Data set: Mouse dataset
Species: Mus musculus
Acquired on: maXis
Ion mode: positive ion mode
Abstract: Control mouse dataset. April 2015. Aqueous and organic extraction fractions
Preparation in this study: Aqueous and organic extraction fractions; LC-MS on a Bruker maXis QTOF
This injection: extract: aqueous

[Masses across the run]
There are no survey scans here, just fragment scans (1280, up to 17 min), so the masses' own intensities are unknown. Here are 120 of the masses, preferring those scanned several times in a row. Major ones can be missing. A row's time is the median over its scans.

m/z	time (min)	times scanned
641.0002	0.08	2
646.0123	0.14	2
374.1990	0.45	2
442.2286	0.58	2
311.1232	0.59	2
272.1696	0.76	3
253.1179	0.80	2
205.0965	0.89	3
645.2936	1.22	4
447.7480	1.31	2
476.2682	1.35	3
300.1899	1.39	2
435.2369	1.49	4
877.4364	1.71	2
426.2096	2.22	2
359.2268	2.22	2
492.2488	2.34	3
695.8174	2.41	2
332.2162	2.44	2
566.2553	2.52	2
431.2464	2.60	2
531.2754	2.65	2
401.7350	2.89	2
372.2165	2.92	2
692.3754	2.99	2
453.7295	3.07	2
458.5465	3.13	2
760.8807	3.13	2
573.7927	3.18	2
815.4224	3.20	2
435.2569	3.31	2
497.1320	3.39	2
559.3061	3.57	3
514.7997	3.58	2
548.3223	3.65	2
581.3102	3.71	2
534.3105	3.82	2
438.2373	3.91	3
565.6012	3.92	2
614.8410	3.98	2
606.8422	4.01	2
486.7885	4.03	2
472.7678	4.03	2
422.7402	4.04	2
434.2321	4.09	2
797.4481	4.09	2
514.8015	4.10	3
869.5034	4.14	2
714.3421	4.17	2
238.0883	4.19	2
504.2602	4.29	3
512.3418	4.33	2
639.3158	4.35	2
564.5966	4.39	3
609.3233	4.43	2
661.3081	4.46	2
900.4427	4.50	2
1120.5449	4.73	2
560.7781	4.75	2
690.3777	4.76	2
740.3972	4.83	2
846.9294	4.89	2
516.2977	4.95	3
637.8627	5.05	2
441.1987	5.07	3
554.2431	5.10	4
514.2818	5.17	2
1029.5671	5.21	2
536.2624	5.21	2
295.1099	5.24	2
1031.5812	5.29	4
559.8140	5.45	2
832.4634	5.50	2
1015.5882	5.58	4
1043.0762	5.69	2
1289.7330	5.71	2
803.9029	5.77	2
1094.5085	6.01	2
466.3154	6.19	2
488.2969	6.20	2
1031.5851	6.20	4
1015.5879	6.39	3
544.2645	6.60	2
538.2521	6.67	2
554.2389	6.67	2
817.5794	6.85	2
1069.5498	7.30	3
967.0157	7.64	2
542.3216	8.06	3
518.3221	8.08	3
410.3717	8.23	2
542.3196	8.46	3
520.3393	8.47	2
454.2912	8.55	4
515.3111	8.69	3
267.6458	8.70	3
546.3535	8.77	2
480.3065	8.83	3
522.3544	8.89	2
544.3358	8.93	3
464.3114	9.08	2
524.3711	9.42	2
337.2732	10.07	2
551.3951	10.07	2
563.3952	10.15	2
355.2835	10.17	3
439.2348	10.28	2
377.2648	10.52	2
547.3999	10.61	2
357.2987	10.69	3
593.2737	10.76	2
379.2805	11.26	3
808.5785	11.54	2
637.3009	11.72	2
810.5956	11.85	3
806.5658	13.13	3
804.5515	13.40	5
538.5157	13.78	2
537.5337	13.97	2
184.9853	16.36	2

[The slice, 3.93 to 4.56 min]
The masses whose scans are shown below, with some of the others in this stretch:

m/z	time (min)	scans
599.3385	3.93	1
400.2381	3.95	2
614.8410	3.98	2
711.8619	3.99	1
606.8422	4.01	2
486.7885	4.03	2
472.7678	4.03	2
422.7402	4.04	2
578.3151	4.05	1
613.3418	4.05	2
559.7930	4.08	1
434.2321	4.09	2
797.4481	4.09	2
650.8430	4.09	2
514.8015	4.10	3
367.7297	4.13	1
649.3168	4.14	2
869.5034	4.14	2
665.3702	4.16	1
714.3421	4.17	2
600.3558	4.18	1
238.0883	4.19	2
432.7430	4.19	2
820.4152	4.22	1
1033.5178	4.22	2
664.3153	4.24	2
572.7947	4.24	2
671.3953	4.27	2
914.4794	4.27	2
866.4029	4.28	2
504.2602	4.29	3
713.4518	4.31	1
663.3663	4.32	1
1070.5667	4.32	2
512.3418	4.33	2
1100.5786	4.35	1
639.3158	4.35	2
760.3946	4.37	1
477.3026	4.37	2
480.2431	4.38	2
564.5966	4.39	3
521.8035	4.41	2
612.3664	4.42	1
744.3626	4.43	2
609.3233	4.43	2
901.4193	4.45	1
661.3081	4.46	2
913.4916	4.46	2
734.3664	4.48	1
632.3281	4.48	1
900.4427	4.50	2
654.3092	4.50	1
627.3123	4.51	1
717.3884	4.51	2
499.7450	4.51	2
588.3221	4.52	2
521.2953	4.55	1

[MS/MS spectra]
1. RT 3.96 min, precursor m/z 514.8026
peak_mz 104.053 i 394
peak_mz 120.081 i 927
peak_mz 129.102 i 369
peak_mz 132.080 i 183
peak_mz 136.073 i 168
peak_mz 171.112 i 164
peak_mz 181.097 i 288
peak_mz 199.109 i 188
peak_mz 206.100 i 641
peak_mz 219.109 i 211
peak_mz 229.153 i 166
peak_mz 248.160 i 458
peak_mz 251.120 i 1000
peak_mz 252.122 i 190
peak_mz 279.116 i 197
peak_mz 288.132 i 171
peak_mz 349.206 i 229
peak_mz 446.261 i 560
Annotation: Fragments with one fitting formula: 171.112 C8H15N2O2+, 132.080 C9H10N+.

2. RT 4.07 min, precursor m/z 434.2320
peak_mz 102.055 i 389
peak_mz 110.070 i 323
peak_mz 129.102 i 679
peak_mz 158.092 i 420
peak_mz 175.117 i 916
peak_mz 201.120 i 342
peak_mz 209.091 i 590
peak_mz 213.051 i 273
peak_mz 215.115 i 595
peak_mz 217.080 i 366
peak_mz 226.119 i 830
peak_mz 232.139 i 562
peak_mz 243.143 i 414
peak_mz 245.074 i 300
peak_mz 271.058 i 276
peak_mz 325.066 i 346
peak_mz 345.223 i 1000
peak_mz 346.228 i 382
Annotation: Fragments with one fitting formula: 102.055 C4H8NO2+.

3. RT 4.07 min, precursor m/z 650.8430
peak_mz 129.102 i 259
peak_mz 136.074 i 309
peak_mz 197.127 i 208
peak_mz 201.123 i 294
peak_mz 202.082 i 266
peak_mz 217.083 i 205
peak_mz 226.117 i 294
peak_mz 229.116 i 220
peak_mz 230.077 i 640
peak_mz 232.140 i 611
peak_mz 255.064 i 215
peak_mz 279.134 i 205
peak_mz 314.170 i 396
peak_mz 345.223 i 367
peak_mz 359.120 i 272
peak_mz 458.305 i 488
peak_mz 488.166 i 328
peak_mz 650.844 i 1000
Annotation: Unknown.

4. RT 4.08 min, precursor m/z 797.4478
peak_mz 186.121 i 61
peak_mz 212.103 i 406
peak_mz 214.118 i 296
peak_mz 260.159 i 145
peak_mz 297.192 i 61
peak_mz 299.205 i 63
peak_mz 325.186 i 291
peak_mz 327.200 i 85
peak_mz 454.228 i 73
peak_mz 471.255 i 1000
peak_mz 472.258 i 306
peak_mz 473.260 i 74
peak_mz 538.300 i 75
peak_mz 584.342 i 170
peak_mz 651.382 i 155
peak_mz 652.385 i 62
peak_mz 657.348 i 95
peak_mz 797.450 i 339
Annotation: C35H61N10O11+; most likely C35H60N10O11 as [M+H]+. No structure assigned. Confidence 0.70.
Peak formulas, by exact mass: 797.450 C35H61N10O11+ precursor; 538.300 C28H44NO9+; 454.228 C20H32N5O7+; 299.205 C10H23N10O+; 260.159 C11H22N3O4+; 214.118 C9H16N3O3+; 212.103 C9H14N3O3+

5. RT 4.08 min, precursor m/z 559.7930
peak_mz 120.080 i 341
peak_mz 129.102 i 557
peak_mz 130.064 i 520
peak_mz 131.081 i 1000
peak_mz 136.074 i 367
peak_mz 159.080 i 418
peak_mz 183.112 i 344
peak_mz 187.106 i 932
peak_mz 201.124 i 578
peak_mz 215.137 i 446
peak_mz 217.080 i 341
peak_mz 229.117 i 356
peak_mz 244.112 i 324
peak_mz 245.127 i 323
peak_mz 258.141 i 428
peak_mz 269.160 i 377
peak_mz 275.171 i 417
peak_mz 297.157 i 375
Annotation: Fragments with one fitting formula: 131.081 C5H11N2O2+, 130.064 C9H8N+.

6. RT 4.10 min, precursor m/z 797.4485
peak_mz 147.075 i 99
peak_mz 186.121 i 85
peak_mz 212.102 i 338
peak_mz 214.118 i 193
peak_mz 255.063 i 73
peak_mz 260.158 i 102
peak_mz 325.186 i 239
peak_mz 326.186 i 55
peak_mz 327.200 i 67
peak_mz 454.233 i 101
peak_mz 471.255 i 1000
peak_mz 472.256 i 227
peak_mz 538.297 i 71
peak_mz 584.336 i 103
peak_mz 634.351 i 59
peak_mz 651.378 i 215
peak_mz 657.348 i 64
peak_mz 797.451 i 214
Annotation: Best ion formula, uncertain: C35H61N10O11+. Confidence 0.75.
Peak formulas, by exact mass: 797.451 C35H61N10O11+ precursor; 651.378 C30H51N8O8+; 584.336 C26H46N7O8+; 326.186 C19H24N3O2+; 260.158 C11H22N3O4+; 214.118 C9H16N3O3+; 212.102 C9H14N3O3+; 147.075 C5H11N2O3+

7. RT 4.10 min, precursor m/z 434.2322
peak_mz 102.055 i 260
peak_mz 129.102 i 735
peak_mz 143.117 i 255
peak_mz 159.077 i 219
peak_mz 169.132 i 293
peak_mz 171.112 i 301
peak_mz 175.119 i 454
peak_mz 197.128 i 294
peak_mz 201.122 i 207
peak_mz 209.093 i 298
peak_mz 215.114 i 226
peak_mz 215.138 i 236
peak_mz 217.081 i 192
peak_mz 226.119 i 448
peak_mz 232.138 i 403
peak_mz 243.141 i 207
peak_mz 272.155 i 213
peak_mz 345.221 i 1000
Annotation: Fragments with one fitting formula: 171.112 C8H15N2O2+, 102.055 C4H8NO2+.

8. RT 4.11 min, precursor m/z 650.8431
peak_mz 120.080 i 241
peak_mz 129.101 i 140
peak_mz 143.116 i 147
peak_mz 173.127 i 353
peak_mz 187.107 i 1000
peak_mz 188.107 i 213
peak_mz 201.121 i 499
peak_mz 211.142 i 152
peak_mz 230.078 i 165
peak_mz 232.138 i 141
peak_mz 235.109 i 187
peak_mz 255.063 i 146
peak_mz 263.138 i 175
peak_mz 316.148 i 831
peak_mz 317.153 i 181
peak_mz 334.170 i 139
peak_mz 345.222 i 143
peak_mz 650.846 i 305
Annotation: Unknown.

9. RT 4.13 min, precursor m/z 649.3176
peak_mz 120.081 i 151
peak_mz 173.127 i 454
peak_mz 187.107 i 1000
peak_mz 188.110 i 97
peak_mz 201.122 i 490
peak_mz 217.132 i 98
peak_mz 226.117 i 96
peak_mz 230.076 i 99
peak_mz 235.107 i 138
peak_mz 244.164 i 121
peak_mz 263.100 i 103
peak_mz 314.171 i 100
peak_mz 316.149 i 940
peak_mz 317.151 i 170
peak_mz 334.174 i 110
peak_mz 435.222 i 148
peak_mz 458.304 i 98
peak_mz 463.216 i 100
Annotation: C30H45N6O10+; most likely C30H44N6O10 as [M+H]+. No structure assigned. Confidence 0.86. Likely class: Polypeptides.
Structure candidates for C30H44N6O10 [M+H]+, most likely first: CC(C)CC(NC(=O)C(N)CO)C(=O)NC(CC(=O)O)C(=O)NC(Cc1ccccc1)C(=O)N1CCCC1C(=O)NC(C)C(=O)O (in silico) (0.17); none of these (0.83)
Peak formulas, by exact mass: 463.216 C22H31N4O7+; 334.174 C17H24N3O4+; 316.149 C13H22N3O6+; 263.100 C11H13N5O3+•; 244.164 C11H22N3O3+; 235.107 C12H15N2O3+; 230.076 C8H12N3O5+; 226.117 C10H16N3O3+; 217.132 C13H17N2O+; 201.122 C9H17N2O3+; 187.107 C8H15N2O3+; 173.127 C8H17N2O2+

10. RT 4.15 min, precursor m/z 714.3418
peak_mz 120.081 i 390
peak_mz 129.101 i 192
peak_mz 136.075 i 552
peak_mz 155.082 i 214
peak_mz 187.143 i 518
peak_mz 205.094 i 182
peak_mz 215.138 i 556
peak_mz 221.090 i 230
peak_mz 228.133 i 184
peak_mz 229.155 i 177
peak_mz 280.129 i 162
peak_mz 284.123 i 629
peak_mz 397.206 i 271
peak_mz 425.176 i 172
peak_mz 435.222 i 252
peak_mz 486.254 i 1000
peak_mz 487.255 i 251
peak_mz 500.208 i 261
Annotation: Fragments with one fitting formula: 136.075 C8H10NO+.

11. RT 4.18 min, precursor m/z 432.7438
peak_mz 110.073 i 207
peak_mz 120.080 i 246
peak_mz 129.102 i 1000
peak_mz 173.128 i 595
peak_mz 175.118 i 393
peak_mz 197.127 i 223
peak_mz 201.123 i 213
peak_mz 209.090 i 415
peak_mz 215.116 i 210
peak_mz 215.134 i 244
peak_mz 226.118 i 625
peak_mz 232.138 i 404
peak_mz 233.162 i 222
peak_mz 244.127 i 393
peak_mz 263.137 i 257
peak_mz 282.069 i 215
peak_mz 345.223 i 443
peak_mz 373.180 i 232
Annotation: Fragments with one fitting formula: 173.128 C8H17N2O2+.

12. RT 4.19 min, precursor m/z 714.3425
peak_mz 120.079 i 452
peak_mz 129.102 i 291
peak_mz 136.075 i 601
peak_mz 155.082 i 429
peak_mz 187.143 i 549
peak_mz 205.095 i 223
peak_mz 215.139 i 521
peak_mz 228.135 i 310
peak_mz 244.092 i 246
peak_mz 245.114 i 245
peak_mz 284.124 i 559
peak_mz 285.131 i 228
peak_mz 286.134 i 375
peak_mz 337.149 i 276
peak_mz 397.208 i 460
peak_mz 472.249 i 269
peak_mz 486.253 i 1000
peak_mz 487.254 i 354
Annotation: Fragments with one fitting formula: 136.075 C8H10NO+.

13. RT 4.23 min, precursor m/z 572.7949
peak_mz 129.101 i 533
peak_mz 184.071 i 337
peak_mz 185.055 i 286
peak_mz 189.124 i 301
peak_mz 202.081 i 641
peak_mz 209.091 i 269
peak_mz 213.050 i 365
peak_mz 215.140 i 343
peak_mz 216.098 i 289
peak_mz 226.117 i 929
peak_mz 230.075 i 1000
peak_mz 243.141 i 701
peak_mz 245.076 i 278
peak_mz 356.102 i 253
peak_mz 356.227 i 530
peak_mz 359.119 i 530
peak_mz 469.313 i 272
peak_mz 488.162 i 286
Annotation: Unassigned.

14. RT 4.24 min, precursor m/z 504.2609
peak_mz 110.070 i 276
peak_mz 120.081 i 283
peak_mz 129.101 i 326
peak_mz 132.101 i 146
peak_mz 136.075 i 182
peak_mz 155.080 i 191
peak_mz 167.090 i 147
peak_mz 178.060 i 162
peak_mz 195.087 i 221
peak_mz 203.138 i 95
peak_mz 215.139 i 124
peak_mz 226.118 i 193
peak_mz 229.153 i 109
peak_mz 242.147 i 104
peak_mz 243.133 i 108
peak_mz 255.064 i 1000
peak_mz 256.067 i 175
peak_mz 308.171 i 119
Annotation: Best ion formula, uncertain: C24H42NO8S+. The call may need more than this one scan. Confidence 0.52.
Peak formulas, by exact mass: 255.064 C15H11O4+; 226.118 C12H18O4+•; 167.090 C6H15O5+

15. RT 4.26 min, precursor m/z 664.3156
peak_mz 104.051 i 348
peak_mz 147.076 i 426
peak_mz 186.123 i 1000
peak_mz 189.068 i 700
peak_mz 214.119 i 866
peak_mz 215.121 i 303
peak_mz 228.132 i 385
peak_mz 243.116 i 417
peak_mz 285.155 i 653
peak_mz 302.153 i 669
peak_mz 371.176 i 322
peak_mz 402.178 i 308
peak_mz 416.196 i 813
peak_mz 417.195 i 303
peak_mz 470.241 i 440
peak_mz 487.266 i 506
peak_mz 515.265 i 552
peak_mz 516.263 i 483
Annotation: Best ion formula, uncertain: C27H50N7O8S2+. Confidence 0.55.
Peak formulas, by exact mass: 470.241 C21H36N5O5S+; 402.178 C16H28N5O5S+; 371.176 C13H31N4O4S2+; 285.155 C12H21N4O4+; 228.132 C8H16N6O2+•; 186.123 C8H16N3O2+; 147.076 C5H11N2O3+

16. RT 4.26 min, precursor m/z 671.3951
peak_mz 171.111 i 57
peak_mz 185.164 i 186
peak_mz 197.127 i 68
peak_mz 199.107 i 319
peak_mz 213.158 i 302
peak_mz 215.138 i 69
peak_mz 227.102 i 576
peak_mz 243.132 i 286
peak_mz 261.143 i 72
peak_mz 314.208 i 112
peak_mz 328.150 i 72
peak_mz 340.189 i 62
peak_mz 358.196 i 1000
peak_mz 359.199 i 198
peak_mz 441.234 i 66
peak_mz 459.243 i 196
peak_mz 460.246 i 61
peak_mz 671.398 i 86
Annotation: C31H55N6O10+; most likely C31H54N6O10 as [M+H]+. No structure assigned. Confidence 0.93.
Peak formulas, by exact mass: 671.398 C31H55N6O10+ precursor; 459.243 C20H35N4O8+; 358.196 C16H28N3O6+; 340.189 C21H26NO3+; 261.143 C11H21N2O5+; 243.132 C11H19N2O4+; 227.102 C10H15N2O4+; 215.138 C10H19N2O3+; 199.107 C9H15N2O3+; 197.127 C10H17N2O2+; 185.164 C10H21N2O+

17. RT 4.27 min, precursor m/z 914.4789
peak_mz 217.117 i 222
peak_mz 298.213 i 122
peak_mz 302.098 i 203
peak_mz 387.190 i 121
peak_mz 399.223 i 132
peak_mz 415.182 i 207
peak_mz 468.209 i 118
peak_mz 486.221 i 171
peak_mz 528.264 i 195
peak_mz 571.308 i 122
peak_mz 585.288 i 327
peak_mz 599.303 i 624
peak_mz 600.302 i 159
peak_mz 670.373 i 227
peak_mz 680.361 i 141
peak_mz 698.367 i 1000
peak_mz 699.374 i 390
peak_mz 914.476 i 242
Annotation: Best ion formula, uncertain: C40H68N9O15+. Confidence 0.62.
Peak formulas, by exact mass: 914.476 C40H68N9O15+ precursor; 699.374 C28H55N6O14+; 302.098 C12H12N7O3+; 217.117 C9H17N2O4+

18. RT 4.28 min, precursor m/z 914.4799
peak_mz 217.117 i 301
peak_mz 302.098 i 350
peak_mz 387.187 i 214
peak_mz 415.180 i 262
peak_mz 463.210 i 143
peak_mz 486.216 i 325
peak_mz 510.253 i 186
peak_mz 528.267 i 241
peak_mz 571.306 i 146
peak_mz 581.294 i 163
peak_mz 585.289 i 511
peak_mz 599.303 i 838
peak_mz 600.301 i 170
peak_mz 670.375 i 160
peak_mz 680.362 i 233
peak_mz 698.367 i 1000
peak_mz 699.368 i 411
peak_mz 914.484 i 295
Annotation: Best ion formula, uncertain: C40H68N9O15+. Confidence 0.62.
Peak formulas, by exact mass: 914.484 C40H68N9O15+ precursor; 699.368 C34H55N2O13+; 217.117 C9H17N2O4+

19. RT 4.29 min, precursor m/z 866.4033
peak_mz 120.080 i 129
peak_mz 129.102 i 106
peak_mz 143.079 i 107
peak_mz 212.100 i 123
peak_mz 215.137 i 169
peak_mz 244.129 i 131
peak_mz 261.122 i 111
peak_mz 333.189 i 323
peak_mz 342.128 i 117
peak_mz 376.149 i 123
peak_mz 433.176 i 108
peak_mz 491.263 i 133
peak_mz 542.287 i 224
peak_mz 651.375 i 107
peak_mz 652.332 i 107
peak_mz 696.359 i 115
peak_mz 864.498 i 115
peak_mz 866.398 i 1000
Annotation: No confident match or formula.

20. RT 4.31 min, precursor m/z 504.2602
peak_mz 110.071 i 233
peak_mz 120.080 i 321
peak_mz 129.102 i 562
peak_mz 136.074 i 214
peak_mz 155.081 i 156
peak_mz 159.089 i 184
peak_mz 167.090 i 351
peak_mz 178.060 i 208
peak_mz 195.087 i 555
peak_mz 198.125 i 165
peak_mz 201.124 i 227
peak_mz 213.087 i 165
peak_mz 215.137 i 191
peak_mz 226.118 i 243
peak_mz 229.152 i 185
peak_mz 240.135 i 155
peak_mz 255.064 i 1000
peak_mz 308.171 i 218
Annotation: Fragments with one fitting formula: 155.081 C7H11N2O2+.

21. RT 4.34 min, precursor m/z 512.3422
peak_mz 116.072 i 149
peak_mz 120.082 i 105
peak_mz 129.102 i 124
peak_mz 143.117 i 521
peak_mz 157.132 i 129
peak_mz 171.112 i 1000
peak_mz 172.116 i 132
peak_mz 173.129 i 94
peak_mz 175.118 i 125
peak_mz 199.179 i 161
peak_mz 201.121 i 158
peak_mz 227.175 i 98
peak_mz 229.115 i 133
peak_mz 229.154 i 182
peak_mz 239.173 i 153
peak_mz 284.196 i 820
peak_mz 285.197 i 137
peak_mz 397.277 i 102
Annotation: C25H46N5O6+; most likely C25H45N5O6 as [M+H]+. No structure assigned. Confidence 0.86.
Peak formulas, by exact mass: 284.196 C14H26N3O3+; 239.173 C11H21N5O+•; 229.154 C11H21N2O3+; 227.175 C12H23N2O2+; 199.179 C11H23N2O+; 175.118 C6H15N4O2+; 171.112 C8H15N2O2+; 157.132 C8H17N2O+; 143.117 C7H15N2O+

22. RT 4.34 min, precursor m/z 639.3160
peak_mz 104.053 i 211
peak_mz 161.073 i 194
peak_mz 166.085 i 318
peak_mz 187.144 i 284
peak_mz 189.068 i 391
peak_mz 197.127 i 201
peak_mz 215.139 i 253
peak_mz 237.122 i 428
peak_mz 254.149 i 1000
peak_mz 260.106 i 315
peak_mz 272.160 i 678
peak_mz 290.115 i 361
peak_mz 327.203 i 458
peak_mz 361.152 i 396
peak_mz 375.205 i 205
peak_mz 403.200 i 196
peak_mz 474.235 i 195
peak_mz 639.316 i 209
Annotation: C29H47N6O8S+; most likely C29H46N6O8S as [M+H]+. No structure assigned. Confidence 0.87. Likely class: Carboxylic acids and derivatives.
Peak formulas, by exact mass: 639.316 C29H47N6O8S+ precursor; 403.200 C17H31N4O5S+; 375.205 C16H31N4O4S+; 361.152 C14H25N4O5S+; 290.115 C11H20N3O4S+; 254.149 C12H20N3O3+; 237.122 C12H17N2O3+; 215.139 C10H19N2O3+; 197.127 C10H17N2O2+; 187.144 C9H19N2O2+; 166.085 C9H12NO2+; 161.073 C6H13N2OS+; 104.053 C4H10NS+

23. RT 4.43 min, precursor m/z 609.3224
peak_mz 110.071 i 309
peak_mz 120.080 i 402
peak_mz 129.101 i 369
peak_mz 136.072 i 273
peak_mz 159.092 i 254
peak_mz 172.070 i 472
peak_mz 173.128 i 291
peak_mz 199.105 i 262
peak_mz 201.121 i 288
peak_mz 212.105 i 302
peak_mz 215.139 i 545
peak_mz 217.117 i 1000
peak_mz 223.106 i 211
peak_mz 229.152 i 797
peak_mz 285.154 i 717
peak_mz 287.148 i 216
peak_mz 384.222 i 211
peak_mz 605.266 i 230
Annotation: Fragments with one fitting formula: 173.128 C8H17N2O2+, 172.070 C6H10N3O3+.

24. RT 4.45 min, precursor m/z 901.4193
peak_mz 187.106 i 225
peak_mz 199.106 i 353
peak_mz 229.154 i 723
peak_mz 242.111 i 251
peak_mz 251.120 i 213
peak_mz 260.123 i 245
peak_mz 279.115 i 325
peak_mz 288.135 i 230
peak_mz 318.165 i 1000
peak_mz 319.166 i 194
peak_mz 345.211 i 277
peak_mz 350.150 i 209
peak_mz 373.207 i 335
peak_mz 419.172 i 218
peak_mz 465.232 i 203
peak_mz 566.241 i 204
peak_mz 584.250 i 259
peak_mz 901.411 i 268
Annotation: Unknown.

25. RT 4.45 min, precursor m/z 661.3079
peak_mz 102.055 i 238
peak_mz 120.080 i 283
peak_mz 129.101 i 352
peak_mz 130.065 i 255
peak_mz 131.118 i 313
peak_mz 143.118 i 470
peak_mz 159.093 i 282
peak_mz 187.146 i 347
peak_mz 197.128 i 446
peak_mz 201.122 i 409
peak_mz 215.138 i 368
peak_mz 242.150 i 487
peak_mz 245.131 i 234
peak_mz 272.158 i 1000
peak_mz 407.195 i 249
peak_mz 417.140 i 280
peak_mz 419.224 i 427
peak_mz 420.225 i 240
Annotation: Fragments with one fitting formula: 143.118 C7H15N2O+.

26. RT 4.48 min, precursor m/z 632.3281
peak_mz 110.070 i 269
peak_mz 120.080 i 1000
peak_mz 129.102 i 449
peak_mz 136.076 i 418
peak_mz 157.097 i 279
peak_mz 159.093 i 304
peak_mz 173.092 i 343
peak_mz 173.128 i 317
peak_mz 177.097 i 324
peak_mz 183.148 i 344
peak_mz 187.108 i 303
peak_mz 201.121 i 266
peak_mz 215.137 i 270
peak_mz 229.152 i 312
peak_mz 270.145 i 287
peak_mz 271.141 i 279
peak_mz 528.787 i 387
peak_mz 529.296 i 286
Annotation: Fragments with one fitting formula: 173.128 C8H17N2O2+, 157.097 C7H13N2O2+, 136.076 C8H10NO+.

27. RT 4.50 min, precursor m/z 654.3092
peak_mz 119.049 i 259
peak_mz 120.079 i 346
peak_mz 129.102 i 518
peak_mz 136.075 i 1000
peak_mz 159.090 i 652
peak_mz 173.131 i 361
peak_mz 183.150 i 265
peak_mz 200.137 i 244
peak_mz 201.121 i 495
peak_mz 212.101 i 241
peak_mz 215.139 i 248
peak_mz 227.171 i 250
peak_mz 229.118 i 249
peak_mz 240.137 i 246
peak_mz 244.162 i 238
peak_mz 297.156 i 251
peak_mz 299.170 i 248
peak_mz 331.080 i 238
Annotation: Fragments with one fitting formula: 136.075 C8H10NO+.

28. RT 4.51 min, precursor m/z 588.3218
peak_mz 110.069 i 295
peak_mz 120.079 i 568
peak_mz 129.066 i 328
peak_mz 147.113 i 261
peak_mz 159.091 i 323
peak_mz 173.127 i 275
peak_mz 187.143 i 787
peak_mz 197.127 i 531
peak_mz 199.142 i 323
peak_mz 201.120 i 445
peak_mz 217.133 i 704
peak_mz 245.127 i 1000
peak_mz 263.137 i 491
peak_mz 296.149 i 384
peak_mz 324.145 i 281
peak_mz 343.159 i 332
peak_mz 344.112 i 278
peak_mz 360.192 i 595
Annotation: Fragments with one fitting formula: 159.091 C10H11N2+, 147.113 C6H15N2O2+.

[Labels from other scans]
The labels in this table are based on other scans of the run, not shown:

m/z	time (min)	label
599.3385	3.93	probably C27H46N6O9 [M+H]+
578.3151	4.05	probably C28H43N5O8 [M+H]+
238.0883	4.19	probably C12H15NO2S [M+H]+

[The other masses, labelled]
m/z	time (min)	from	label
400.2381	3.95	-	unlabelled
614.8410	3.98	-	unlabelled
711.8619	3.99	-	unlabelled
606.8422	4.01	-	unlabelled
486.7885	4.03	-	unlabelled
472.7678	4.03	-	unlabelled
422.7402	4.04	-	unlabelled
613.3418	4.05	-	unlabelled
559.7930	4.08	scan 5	unlabelled
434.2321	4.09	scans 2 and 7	unlabelled
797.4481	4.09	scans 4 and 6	probably C35H60N10O11 [M+H]+
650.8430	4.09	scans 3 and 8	unlabelled
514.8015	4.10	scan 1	unlabelled
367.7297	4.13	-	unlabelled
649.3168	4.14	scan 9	probably C30H44N6O10 [M+H]+
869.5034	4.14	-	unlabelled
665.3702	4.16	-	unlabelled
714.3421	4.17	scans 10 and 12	unlabelled
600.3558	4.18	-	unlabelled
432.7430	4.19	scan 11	unlabelled
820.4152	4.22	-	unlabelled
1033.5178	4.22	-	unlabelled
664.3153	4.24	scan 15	tentatively C27H50N7O8S2+
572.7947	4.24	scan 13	unlabelled
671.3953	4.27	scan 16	probably C31H54N6O10 [M+H]+
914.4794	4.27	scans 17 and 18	tentatively C40H68N9O15+
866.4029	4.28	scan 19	unlabelled
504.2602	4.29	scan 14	tentatively C24H42NO8S+
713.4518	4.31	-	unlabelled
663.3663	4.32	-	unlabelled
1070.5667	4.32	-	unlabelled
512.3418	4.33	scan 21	probably C25H45N5O6 [M+H]+
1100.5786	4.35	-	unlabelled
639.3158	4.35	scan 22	probably C29H46N6O8S [M+H]+
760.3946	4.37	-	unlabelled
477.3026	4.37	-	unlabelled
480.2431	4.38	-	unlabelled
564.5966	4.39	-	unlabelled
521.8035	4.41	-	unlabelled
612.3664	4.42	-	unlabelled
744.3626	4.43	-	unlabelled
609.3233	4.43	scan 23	unlabelled
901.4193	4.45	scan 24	unlabelled
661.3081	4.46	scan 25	unlabelled
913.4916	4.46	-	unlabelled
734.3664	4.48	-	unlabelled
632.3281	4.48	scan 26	unlabelled
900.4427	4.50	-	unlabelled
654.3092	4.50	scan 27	unlabelled
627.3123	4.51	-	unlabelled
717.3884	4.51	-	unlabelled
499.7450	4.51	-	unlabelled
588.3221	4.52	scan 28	unlabelled
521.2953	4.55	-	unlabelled